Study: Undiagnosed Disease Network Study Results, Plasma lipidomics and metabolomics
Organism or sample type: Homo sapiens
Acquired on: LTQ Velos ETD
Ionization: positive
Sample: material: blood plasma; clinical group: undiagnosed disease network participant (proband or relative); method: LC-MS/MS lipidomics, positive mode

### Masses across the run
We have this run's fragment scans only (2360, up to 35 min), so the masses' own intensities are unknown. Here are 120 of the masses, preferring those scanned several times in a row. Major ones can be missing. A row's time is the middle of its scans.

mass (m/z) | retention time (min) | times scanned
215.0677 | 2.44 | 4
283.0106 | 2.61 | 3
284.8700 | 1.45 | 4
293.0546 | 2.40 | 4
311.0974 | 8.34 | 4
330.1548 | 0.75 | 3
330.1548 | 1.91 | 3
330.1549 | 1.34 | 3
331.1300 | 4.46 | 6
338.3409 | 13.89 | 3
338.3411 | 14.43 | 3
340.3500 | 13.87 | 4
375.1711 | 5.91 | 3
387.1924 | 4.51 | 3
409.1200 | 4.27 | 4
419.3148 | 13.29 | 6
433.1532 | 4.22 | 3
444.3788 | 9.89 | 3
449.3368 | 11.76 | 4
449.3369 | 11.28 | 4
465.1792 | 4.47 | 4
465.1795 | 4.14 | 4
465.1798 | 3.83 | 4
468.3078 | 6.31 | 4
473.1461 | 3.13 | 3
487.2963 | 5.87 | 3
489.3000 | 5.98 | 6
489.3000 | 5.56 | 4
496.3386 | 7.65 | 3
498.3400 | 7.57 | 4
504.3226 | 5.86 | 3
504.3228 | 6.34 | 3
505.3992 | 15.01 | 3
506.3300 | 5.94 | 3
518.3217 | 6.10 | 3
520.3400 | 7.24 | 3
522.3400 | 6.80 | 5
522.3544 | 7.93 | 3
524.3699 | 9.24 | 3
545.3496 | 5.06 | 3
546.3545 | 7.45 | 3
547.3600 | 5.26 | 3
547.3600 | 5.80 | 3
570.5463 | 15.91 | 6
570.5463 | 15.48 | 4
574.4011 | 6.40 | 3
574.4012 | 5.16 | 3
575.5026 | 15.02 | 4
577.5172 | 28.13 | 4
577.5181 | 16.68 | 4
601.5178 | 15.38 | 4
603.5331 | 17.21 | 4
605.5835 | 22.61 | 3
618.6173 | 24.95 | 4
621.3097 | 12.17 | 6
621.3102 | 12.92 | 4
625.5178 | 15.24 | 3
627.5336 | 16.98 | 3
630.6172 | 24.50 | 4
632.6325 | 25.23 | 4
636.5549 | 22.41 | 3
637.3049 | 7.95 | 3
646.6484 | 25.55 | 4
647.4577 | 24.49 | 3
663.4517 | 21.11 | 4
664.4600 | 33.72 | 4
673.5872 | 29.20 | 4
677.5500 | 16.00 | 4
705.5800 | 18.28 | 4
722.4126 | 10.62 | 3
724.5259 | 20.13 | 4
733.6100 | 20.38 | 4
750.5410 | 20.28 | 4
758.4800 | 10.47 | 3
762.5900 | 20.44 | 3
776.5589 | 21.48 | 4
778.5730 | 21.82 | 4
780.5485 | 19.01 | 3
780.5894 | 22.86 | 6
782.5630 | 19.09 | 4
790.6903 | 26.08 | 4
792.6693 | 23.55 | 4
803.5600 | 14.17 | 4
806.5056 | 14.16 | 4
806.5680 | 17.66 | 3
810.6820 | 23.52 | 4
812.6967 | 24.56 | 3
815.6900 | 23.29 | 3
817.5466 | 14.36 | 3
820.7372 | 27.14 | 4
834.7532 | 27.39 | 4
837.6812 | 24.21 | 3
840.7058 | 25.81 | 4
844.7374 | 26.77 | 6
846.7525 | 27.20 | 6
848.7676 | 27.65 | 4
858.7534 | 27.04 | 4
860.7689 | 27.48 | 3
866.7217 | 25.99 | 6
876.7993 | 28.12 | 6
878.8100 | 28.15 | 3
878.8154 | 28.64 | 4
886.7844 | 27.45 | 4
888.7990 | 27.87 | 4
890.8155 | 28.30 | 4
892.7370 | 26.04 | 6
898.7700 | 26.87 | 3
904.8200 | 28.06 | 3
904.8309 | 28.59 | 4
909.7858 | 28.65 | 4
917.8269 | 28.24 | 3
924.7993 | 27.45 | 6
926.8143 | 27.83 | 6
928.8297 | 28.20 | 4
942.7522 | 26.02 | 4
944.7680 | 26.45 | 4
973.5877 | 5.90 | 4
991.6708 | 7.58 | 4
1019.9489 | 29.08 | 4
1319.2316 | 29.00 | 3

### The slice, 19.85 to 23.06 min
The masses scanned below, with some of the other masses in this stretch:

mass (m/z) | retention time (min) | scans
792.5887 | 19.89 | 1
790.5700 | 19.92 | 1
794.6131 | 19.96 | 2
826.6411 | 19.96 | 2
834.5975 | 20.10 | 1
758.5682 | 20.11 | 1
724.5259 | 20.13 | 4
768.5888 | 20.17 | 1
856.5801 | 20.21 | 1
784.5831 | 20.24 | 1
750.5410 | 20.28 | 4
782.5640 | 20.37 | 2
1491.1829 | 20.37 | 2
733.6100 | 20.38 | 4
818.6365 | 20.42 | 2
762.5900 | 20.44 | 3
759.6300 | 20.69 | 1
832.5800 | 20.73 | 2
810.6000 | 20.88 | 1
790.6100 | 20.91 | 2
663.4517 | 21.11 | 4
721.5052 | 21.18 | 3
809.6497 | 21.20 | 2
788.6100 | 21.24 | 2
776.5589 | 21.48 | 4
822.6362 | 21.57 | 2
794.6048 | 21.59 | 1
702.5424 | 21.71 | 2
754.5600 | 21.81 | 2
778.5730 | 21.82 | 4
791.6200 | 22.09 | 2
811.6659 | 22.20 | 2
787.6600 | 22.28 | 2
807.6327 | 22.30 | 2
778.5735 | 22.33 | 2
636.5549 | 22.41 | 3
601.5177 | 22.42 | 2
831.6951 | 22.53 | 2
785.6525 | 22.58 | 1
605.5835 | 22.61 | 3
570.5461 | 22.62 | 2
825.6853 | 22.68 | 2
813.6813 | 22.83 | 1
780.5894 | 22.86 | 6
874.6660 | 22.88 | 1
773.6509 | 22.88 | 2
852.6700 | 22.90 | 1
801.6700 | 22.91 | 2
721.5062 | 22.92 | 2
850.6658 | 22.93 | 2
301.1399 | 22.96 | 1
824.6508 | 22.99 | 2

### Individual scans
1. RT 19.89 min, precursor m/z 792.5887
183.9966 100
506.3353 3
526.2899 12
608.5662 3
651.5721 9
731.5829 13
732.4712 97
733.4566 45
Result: Best ion formula, uncertain: C46H83NO7P+. Some main peaks are unassigned, so the spectrum may be mixed.

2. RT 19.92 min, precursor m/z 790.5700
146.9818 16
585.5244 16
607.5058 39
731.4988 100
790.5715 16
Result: C44H82NNaO7P+; most likely C44H82NO7P as [M+Na]+. No structure assigned.
Peak formulas, by exact mass: 790.5715 = C44H82NNaO7P+ (precursor); 731.4988 = C41H73NaO7P+ (C3H9N lost); 585.5244 = C39H69O3+; 146.9818 = C2H5NaO4P+

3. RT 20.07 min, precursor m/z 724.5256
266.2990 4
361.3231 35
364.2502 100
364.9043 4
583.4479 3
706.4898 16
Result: Ion formula C41H75NO7P+; adduct and structure open. A better scan would help confirm this.

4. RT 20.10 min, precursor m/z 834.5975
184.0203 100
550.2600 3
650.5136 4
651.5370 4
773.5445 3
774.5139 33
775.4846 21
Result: Best ion formula, uncertain: C48H85NO8P+. A better scan would help confirm this.

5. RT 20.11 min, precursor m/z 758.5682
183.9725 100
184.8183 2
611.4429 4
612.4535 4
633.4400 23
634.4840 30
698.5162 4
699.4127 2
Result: Best ion formula, uncertain: C42H81NO8P+. A better scan would help confirm this. Some main peaks are unassigned, so the spectrum may be mixed.

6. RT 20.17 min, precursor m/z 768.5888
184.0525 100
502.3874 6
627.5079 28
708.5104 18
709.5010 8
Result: Best ion formula, uncertain: C44H83NO7P+.
Peak formulas, by exact mass: 708.5104 = C41H73O7P+•; 502.3874 = C31H52NO4+

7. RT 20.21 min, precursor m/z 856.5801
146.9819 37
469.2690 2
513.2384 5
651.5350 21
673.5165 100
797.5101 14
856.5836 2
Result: A weak lead: PC 40:6, C48H84NO8P, [M+Na]+.
Peak formulas, by exact mass: 856.5836 = C48H84NNaO8P+ (precursor); 797.5101 = C45H75NaO8P+ (C3H9N lost); 651.5350 = C43H71O4+; 513.2384 = C27H39NaO6P+; 146.9819 = C2H5NaO4P+

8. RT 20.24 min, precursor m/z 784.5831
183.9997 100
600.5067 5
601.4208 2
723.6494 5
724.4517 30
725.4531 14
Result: Likely the lipid PC 36:3 (C44H82NO8P, [M+H]+).
Peak formulas, by exact mass: 183.9997 = C3H7NO6P+

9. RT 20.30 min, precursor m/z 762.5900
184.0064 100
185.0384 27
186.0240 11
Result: Best ion formula, uncertain: C42H83NO8P+. The selected precursor is its M+2 isotope peak.

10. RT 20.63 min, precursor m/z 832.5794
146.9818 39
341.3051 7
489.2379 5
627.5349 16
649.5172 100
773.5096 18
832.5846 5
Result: A weak lead: PC 38:4, C46H84NO8P, [M+Na]+.
Peak formulas, by exact mass: 832.5846 = C46H84NNaO8P+ (precursor); 773.5096 = C43H75NaO8P+ (C3H9N lost); 627.5349 = C41H71O4+; 489.2379 = C25H39NaO6P+; 341.3051 = C21H41O3+; 146.9818 = C2H5NaO4P+

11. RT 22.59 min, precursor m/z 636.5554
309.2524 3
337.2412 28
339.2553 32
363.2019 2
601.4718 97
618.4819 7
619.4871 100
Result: Ion formula C39H74NO5+; adduct and structure open. A better scan would help confirm this. Some main peaks are unassigned, so the spectrum may be mixed.

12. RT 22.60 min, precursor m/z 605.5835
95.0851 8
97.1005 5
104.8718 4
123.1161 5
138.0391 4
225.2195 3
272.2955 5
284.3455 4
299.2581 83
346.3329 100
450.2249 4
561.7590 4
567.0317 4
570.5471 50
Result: Likely inorganic or metal-containing ion. A better scan would help confirm this.

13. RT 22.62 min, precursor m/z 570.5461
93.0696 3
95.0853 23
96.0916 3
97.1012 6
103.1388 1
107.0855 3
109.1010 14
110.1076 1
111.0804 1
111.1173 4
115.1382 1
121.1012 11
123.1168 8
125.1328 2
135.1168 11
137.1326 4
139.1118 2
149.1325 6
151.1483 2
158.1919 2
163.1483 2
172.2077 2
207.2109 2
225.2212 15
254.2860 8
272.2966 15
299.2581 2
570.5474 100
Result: Fragments with one fitting formula: 163.1483 C12H19+, 151.1483 C11H19+, 149.1325 C11H17+, 139.1118 C9H15O+, 137.1326 C10H17+, 135.1168 C10H15+, 125.1328 C9H17+, 123.1168 C9H15+, 121.1012 C9H13+, 111.1173 C8H15+, 111.0804 C7H11O+, 109.1010 C8H13+, 107.0855 C8H11+, 97.1012 C7H13+, 95.0853 C7H11+, 93.0696 C7H9+.

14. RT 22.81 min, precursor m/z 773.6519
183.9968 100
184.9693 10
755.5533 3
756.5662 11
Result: Best ion formula, uncertain: C44H90N2O6P+. Some main peaks are unassigned, so the spectrum may be mixed.

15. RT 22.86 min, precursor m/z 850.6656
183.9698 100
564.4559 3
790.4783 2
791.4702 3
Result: Best ion formula, uncertain: C50H93NO7P+. A better scan would help confirm this. Some main peaks are unassigned, so the spectrum may be mixed.

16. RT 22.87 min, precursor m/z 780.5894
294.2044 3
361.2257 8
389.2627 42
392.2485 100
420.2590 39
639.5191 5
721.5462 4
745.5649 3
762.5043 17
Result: Best ion formula, uncertain: C45H83NO7P+. A better scan would help confirm this.

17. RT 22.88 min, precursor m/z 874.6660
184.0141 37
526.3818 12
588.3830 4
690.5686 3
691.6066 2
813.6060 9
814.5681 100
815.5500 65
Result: Best ion formula, uncertain: C52H93NO7P+. A better scan would help confirm this. Some main peaks are unassigned, so the spectrum may be mixed.

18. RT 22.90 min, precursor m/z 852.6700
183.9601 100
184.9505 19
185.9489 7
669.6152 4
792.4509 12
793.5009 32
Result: Best ion formula, uncertain: C50H93NO7P+. The selected precursor is its M+2 isotope peak.

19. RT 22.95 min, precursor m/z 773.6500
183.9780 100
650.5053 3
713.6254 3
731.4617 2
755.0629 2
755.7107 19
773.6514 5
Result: Best ion formula, uncertain: C44H90N2O6P+. A better scan would help confirm this.

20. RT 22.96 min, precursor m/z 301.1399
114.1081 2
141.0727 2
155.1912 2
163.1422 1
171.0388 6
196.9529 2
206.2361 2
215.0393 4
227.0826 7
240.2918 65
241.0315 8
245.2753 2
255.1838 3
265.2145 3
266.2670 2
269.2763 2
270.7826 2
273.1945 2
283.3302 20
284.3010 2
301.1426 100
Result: Ion formula C16H22NaO4+; adduct and structure open. Another ion of the same compound would help confirm this.

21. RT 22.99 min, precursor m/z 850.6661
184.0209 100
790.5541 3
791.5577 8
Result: Best ion formula, uncertain: C50H93NO7P+. A better scan would help confirm this. Some main peaks are unassigned, so the spectrum may be mixed.

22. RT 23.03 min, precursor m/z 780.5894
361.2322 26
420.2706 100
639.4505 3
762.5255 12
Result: Ion formula C45H83NO7P+; adduct and structure open. A better scan would help confirm this.

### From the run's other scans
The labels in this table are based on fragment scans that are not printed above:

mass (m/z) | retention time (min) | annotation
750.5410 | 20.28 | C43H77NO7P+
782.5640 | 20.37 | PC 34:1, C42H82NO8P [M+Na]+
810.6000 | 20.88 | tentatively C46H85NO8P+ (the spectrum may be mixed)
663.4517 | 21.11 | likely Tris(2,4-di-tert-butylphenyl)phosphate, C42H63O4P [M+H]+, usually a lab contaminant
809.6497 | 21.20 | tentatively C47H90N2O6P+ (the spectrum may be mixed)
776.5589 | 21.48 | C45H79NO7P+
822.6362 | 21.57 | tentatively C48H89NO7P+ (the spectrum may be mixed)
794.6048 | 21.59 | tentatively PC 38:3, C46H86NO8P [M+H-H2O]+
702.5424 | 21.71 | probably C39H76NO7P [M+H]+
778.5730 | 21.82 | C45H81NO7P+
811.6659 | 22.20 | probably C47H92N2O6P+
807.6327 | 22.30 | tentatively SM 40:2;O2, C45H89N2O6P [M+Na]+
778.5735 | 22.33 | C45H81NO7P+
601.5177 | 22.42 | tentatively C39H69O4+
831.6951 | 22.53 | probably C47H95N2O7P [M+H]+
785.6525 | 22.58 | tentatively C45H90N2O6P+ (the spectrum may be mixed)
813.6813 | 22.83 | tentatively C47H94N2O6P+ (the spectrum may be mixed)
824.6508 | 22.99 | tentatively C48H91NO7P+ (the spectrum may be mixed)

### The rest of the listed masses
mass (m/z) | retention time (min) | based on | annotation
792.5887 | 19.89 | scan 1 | tentatively C46H83NO7P+ (the spectrum may be mixed)
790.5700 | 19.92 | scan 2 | probably C44H82NO7P [M+Na]+
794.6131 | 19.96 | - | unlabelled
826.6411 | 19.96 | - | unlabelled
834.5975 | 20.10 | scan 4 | tentatively C48H85NO8P+
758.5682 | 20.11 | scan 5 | tentatively C42H81NO8P+ (the spectrum may be mixed)
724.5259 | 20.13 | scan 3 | probably C41H75NO7P+
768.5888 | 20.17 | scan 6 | tentatively C44H83NO7P+
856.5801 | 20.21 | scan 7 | tentatively PC 40:6, C48H84NO8P [M+Na]+
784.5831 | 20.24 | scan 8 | likely PC 36:3, C44H82NO8P [M+H]+
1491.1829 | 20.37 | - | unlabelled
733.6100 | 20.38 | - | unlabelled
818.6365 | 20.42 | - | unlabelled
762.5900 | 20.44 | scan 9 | perhaps an isotope peak of C42H83NO8P+
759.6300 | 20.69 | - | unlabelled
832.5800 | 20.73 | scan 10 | tentatively PC 38:4, C46H84NO8P [M+Na]+
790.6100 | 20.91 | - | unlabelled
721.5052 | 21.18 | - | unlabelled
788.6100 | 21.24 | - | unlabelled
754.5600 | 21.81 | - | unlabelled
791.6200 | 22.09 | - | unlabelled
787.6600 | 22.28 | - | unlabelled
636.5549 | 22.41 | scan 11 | probably C39H74NO5+ (the spectrum may be mixed)
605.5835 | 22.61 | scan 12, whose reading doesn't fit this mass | unlabelled
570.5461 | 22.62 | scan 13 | unlabelled
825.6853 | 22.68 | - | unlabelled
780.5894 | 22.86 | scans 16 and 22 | tentatively C45H83NO7P+
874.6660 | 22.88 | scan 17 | tentatively C52H93NO7P+ (the spectrum may be mixed)
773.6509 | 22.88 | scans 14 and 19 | tentatively C44H90N2O6P+ (the spectrum may be mixed)
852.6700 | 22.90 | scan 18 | perhaps an isotope peak of C50H93NO7P+
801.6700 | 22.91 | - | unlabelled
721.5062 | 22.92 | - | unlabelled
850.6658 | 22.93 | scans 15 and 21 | tentatively C50H93NO7P+ (the spectrum may be mixed)
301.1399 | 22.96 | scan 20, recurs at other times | probably C16H22NaO4+ (perhaps background, or a peak's tail)